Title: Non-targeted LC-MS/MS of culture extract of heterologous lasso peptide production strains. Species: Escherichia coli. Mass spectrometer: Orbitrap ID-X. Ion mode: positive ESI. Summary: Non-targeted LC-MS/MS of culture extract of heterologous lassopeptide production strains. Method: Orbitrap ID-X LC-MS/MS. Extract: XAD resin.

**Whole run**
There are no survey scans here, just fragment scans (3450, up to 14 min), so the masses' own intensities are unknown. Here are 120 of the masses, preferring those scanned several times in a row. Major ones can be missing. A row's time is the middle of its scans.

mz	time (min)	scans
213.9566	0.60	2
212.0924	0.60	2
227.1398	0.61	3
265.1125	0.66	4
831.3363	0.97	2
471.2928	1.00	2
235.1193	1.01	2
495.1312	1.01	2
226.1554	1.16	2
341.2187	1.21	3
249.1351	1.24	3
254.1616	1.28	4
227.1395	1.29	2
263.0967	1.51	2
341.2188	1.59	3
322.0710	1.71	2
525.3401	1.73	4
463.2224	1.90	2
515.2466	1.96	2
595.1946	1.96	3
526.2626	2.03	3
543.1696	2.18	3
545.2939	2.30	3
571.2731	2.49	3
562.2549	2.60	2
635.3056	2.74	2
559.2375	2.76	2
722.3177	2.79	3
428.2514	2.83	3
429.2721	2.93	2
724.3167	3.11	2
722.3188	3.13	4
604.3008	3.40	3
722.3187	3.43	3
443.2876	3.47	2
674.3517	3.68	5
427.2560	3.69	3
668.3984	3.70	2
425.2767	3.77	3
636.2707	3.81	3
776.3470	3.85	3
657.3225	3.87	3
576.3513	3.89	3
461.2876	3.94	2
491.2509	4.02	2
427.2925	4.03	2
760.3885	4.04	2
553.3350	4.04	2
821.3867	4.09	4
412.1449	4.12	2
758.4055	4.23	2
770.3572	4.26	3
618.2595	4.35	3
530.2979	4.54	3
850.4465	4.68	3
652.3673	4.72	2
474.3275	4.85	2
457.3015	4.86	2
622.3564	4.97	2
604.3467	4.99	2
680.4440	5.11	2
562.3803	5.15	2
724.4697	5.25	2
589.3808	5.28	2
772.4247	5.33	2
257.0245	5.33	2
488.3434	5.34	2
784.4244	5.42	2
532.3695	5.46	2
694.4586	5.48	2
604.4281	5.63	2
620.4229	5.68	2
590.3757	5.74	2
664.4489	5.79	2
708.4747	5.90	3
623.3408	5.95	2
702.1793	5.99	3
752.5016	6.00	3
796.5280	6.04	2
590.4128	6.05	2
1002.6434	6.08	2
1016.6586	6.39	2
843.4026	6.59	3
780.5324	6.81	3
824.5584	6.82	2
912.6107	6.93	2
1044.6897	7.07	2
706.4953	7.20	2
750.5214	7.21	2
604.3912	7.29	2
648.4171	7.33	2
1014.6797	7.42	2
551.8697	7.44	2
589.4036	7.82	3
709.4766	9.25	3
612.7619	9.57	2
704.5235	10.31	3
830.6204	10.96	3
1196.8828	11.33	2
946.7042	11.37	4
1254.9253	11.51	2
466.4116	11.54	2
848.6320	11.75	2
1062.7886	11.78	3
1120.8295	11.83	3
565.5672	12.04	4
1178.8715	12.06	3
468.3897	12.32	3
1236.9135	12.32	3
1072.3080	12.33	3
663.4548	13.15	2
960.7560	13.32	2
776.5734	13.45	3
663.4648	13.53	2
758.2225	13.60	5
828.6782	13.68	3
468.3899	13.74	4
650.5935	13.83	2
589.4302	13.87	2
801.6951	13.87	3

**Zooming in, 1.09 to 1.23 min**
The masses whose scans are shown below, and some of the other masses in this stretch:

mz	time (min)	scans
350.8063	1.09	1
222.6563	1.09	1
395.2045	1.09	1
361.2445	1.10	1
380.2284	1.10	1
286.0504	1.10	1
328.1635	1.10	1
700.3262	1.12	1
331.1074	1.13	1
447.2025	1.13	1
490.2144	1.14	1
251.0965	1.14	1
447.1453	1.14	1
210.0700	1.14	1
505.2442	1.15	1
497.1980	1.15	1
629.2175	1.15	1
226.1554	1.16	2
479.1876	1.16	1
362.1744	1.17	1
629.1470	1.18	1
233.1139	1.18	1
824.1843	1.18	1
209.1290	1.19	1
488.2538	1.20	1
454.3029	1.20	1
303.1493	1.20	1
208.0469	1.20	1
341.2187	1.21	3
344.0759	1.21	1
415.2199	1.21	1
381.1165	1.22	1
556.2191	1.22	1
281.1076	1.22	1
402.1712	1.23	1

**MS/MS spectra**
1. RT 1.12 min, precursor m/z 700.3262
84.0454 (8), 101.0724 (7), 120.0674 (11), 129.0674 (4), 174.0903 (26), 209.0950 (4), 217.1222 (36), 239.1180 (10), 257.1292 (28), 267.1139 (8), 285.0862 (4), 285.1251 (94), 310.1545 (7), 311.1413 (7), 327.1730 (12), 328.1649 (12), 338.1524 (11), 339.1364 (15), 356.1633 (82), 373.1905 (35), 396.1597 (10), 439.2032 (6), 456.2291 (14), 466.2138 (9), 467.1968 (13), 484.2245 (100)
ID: Best formula C37H42FN7O6 as [M+H]+; not identified further.
Fragment ions:
  373.1905 C24H25N2O2+
  328.1649 C18H22N3O3+
  310.1545 C18H20N3O2+
  285.0862 C15H13N2O4+
  239.1180 C15H15N2O+
  217.1222 C14H17O2+
  209.0950 C8H10FN6+
  84.0454 C4H6NO+

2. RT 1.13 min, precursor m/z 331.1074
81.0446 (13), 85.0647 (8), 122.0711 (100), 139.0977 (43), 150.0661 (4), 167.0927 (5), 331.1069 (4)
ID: Likely formula C12H18N4O5S ([M+H]+, ion C12H19N4O5S+).
Fragment ions:
  331.1069 C12H19N4O5S+ precursor
  167.0927 C7H11N4O+
  150.0661 C7H8N3O+
  139.0977 C6H11N4+
  122.0711 C6H8N3+
  85.0647 C5H9O+
  81.0446 C4H5N2+
Possible structures for C12H18N4O5S [M+H]+ (probability):
  CC(=C(CCO)S(=O)(=O)O)N(C=O)Cc1cnc(C)nc1N (34%)
  other (66%)

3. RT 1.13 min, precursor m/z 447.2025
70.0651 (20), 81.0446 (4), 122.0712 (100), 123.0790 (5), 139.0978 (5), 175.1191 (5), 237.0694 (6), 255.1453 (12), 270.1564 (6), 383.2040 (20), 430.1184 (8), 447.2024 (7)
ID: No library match. No confident formula. By mass alone: 122.0712 C6H8N3+, 70.0651 C4H8N+. Possible markers: 70.0651 (proline immonium).

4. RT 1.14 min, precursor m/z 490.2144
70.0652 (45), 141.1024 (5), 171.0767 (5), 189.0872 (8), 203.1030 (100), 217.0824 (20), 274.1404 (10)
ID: Likely formula C19H31N5O10 ([M+H]+, ion C19H32N5O10+). Likely class: Polypeptides.
Fragment ions:
  274.1404 C11H20N3O5+
  217.0824 C8H13N2O5+
  203.1030 C8H15N2O4+
  189.0872 C7H13N2O4+
  171.0767 C7H11N2O3+
  141.1024 C7H13N2O+
  70.0652 C4H8N+

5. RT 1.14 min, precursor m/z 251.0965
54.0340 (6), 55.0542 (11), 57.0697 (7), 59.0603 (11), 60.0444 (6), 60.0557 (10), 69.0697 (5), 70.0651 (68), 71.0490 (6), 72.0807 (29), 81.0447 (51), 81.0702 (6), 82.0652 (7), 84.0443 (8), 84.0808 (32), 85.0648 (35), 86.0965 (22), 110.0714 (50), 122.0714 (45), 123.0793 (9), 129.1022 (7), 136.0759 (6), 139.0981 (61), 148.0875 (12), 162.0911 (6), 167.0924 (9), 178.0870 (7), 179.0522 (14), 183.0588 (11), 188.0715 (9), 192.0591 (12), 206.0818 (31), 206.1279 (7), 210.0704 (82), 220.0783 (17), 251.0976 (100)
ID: Tentative composition C11H15N4OS+.
Fragment ions:
  251.0976 C11H15N4OS+ precursor
  220.0783 C10H12N4S+•
  210.0704 C9H12N3OS+ (C2H3N lost)
  192.0591 C9H10N3S+ (C2H5NO lost)
  183.0588 C8H11N2OS+ (C3H4N2 lost)
  167.0924 C7H11N4O+ (C4H4S lost)
  162.0911 C10H12NO+ (CH3N3S lost)
  148.0875 C8H10N3+
  139.0981 C6H11N4+
  136.0759 C8H10NO+
  123.0793 C6H9N3+•
  122.0714 C6H8N3+
  110.0714 C5H8N3+
  86.0965 C5H12N+
  85.0648 C5H9O+
  84.0808 C5H10N+
  84.0443 C4H6NO+
  82.0652 C5H8N+
  81.0702 C6H9+
  81.0447 C4H5N2+
  72.0807 C4H10N+
  71.0490 C4H7O+
  70.0651 C4H8N+
  69.0697 C5H9+
  60.0444 C2H6NO+
  59.0603 C2H7N2+
  57.0697 C4H9+
  55.0542 C4H7+
  54.0340 C3H4N+

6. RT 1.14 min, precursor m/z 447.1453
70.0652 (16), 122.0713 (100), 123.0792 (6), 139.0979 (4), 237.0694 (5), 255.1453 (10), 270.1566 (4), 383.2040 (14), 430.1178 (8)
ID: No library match. Tentative formulas, best first: C19H23N6O5S+ 0.43. By mass alone: 122.0713 C6H8N3+, 70.0652 C4H8N+. Possible markers: 70.0652 (proline immonium).

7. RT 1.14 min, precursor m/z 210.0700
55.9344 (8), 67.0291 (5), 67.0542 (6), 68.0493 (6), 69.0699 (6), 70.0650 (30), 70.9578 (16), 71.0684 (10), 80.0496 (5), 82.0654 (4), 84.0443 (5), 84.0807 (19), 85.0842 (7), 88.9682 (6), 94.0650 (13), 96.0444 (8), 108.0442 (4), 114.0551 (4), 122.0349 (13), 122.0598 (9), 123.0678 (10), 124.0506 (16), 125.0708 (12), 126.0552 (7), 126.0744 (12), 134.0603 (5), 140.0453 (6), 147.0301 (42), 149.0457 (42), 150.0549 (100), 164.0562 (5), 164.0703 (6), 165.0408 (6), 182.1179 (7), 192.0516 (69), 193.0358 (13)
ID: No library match. No confident formula. By mass alone: 124.0506 C5H6N3O+, 122.0349 C5H4N3O+, 96.0444 C5H6NO+, 94.0650 C6H8N+, 84.0807 C5H10N+, 84.0443 C4H6NO+, 80.0496 C5H6N+, 70.0650 C4H8N+, 69.0699 C5H9+, 68.0493 C4H6N+, 67.0542 C5H7+. Possible markers: 84.0807 (lysine or pipecolate immonium), 70.0650 (proline immonium).

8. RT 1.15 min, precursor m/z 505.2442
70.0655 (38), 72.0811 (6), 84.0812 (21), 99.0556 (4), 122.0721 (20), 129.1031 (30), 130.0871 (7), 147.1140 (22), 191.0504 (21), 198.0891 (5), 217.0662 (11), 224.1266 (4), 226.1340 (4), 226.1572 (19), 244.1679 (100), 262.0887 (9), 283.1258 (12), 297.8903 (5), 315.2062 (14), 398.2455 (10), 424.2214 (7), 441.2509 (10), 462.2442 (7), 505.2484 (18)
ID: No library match. No confident formula. By mass alone: 84.0812 C5H10N+, 72.0811 C4H10N+, 70.0655 C4H8N+. Possible markers: 84.0812 (lysine or pipecolate immonium), 70.0655 (proline immonium).

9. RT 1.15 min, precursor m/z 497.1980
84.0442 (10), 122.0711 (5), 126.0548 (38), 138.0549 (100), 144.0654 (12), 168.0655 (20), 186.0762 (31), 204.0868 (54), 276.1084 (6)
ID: [M+H]+, C19H32N2O13, CC(=O)NC1C(OC2C(CO)OC(O)C(NC(C)=O)C2OC(C)C(=O)O)OC(CO)C(O)C1O, (NAG)(NAM)-None [level 2]. (Organooxygen compounds).
Fragment ions:
  276.1084 C11H18NO7+ (*C1C(CO)OC(O)C(NC(C)=O)C1OC(C)C(=O)O)
  204.0868 C8H14NO5+ HexNAc oxonium
  186.0762 C8H12NO4+
  168.0655 C8H10NO3+
  144.0654 C6H10NO3+
  138.0549 C7H8NO2+
  126.0548 C6H8NO2+
  84.0442 C4H6NO+

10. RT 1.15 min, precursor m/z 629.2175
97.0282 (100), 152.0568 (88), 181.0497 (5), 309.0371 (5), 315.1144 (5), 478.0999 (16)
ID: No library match. No confident formula. By mass alone: 97.0282 C5H5O2+.

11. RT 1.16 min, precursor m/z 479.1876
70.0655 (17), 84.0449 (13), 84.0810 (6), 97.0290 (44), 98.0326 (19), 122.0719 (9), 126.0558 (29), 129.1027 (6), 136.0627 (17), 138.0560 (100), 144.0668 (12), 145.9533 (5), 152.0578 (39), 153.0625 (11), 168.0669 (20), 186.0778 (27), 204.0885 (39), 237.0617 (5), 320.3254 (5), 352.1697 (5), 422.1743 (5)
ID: Likely (NAG)(NAM)-None, CC(=O)NC1C(OC2C(CO)OC(O)C(NC(C)=O)C2OC(C)C(=O)O)OC(CO)C(O)C1O or a close isomer (C19H32N2O13, [M+H-H2O]+). Likely class: Organooxygen compounds.
Fragment ions:
  237.0617 C8H13O8+
  204.0885 C11H12N2O2+•
  152.0578 C7H8N2O2+•
  138.0560 C7H8NO2+
  136.0627 C7H8N2O+•
  129.1027 C6H13N2O+
  126.0558 C6H8NO2+
  97.0290 C5H5O2+
  84.0810 C5H10N+
  84.0449 C4H6NO+
  70.0655 C4H8N+
Possible structures (probability):
  (NAG)(NAM)-None, CC(=O)NC1C(OC2C(CO)OC(O)C(NC(C)=O)C2OC(C)C(=O)O)OC(CO)C(O)C1O as [M+H-H2O]+ (44%)
  (NAG)(anNAM)-None, CC(=O)NC1C(OC2C3COC(O3)C(NC(C)=O)C2OC(C)C(=O)O)OC(CO)C(O)C1O as [M+H]+ (7%)
  beta-MurNAc-(1->4)-GlcpNAc, CC(=O)NC1C(O)OC(CO)C(OC2OC(CO)C(O)C(OC(C)C(=O)O)C2NC(C)=O)C1O as [M+H-H2O]+ (7%)
  CC(=O)NC1C(OC(=O)C(C)OC2C(O)C(CO)OC(O)C2NC(C)=O)OC(CO)C(O)C1O as [M+H-H2O]+ (3%)
  other (39%)

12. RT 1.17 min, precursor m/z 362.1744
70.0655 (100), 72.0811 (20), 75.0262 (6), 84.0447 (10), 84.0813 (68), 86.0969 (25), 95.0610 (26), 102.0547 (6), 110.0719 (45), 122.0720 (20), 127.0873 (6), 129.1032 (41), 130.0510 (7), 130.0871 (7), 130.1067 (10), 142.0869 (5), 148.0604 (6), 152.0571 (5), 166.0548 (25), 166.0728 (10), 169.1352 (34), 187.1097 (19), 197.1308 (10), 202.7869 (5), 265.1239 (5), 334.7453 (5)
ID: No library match. Tentative formulas, best first: C18H25ClN5O+ 0.09. By mass alone: 142.0869 C7H12NO2+, 127.0873 C6H11N2O+, 102.0547 C4H8NO2+, 95.0610 C5H7N2+, 86.0969 C5H12N+, 84.0813 C5H10N+, 84.0447 C4H6NO+, 72.0811 C4H10N+, 70.0655 C4H8N+. Possible markers: 86.0969 (leucine or isoleucine immonium), 84.0813 (lysine or pipecolate immonium), 70.0655 (proline immonium).

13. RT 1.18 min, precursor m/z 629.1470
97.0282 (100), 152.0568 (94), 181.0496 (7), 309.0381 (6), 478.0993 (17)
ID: Likely formula C20H25N10O12P ([M+H]+, ion C20H26N10O12P+). Likely class: Purine nucleotides.
Fragment ions:
  181.0496 C9H9O4+
  152.0568 C5H6N5O+
  97.0282 C5H5O2+
Possible structures for C20H25N10O12P [M+H]+ (probability):
  Nc1nc2c(ncn2C2OC(COP(=O)(O)OC3C(CO)OC(n4cnc5c(=O)[nH]c(N)nc54)C3O)C(O)C2O)c(=O)[nH]1 (26%)
  Nc1nc2c(ncn2C2OC(COP(=O)(O)OC3C(O)C(CO)OC3n3cnc4c(=O)[nH]c(N)nc43)C(O)C2O)c(=O)[nH]1 (15%)
  Nc1nc2c(ncn2C2OC(COP(=O)(O)OCC3OC(n4cnc5c(=O)[nH]c(N)nc54)C(O)C3O)C(O)C2O)c(=O)[nH]1 (9%)
  other (50%)

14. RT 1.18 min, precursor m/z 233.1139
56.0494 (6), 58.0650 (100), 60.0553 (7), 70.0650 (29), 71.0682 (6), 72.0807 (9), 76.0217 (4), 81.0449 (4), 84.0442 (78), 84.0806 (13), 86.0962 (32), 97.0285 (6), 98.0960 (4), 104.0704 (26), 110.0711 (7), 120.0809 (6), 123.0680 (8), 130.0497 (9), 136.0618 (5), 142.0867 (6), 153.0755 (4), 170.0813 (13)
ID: [M+H]+ of C9H16N2O5, probably gamma-Glutamyl-2-aminobutyric acid, CCC(NC(=O)CCC(N)C(=O)O)C(=O)O. Likely class: Carboxylic acids and derivatives.
Fragment ions:
  170.0813 C8H12NO3+ (CH5NO2 lost)
  153.0755 C5H13O5+ (C4H4N2 lost)
  142.0867 C7H12NO2+ (C2H5NO3 lost)
  130.0497 C5H8NO3+
  120.0809 C8H10N+
  104.0704 C4H10NO2+
  98.0960 C6H12N+
  97.0285 C5H5O2+
  86.0962 C5H12N+
  84.0806 C5H10N+
  84.0442 C4H6NO+
  81.0449 C4H5N2+
  72.0807 C4H10N+
  70.0650 C4H8N+
  58.0650 C3H8N+
  56.0494 C3H6N+
Possible structures for C9H16N2O5 [M+H]+ (probability):
  gamma-Glutamyl-2-aminobutyric acid, CCC(NC(=O)CCC(N)C(=O)O)C(=O)O (78%)
  other (22%)

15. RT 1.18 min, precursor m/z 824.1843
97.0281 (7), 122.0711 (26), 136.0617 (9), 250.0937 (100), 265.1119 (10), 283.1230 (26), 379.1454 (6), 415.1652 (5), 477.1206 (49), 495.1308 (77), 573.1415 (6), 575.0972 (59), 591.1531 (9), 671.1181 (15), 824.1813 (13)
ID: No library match. No confident formula. By mass alone: 136.0617 C5H6N5+, 122.0711 C6H8N3+.

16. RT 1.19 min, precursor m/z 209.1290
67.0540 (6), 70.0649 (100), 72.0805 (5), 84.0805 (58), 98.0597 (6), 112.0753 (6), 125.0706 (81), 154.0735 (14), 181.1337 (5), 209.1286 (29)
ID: Ion formula C11H17N2O2+; adduct and structure open. Likely class: Carboxylic acids and derivatives.
Fragment ions:
  209.1286 C11H17N2O2+ precursor
  181.1337 C10H17N2O+ (CO lost)
  154.0735 C7H10N2O2+•
  125.0706 C6H9N2O+ (C5H8O lost)
  112.0753 C6H10NO+ (C5H7NO lost)
  98.0597 C5H8NO+
  84.0805 C5H10N+
  72.0805 C4H10N+
  70.0649 C4H8N+
  67.0540 C5H7+

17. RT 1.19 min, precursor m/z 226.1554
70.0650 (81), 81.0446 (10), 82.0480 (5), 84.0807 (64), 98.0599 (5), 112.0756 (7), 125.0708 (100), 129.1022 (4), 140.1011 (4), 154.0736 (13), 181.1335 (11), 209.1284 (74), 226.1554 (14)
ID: Ion formula C11H20N3O2+; adduct and structure open. Likely class: Carboxylic acids and derivatives.
Fragment ions:
  226.1554 C11H20N3O2+ precursor
  209.1284 C11H17N2O2+ (NH3 lost)
  181.1335 C10H17N2O+ (CH3NO lost)
  154.0736 C7H10N2O2+•
  129.1022 C6H13N2O+ (C5H7NO lost)
  125.0708 C6H9N2O+
  112.0756 C6H10NO+
  98.0599 C5H8NO+
  84.0807 C5H10N+
  81.0446 C4H5N2+
  70.0650 C4H8N+

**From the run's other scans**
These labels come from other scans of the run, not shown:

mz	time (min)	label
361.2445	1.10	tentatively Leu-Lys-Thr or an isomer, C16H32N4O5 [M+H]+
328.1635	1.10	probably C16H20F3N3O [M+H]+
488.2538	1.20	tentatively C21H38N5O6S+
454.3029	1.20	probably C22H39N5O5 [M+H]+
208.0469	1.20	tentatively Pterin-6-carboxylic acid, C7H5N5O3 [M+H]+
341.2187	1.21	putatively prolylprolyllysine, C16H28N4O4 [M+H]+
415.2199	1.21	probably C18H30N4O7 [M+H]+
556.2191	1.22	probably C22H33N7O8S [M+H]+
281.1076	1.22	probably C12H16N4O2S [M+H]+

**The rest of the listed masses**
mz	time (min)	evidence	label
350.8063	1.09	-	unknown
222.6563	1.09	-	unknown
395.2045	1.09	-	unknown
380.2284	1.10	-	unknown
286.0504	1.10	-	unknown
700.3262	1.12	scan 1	probably C37H42FN7O6 [M+H]+
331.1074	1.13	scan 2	probably C12H18N4O5S [M+H]+
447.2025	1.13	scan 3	unknown
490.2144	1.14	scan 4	probably C19H31N5O10 [M+H]+
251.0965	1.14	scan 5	tentatively C11H15N4OS+
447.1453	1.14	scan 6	unknown
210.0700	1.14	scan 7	unknown
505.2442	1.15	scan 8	unknown
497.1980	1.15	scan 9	putatively (NAG)(NAM)-None, C19H32N2O13 [M+H]+
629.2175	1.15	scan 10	unknown
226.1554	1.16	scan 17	C11H20N3O2+
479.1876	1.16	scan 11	likely (NAG)(NAM)-None or an isomer, C19H32N2O13 [M+H-H2O]+
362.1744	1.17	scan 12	unknown
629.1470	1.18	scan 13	probably C20H25N10O12P [M+H]+
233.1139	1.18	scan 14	likely gamma-Glutamyl-2-aminobutyric acid, C9H16N2O5 [M+H]+
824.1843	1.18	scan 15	unknown
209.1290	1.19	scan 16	C11H17N2O2+
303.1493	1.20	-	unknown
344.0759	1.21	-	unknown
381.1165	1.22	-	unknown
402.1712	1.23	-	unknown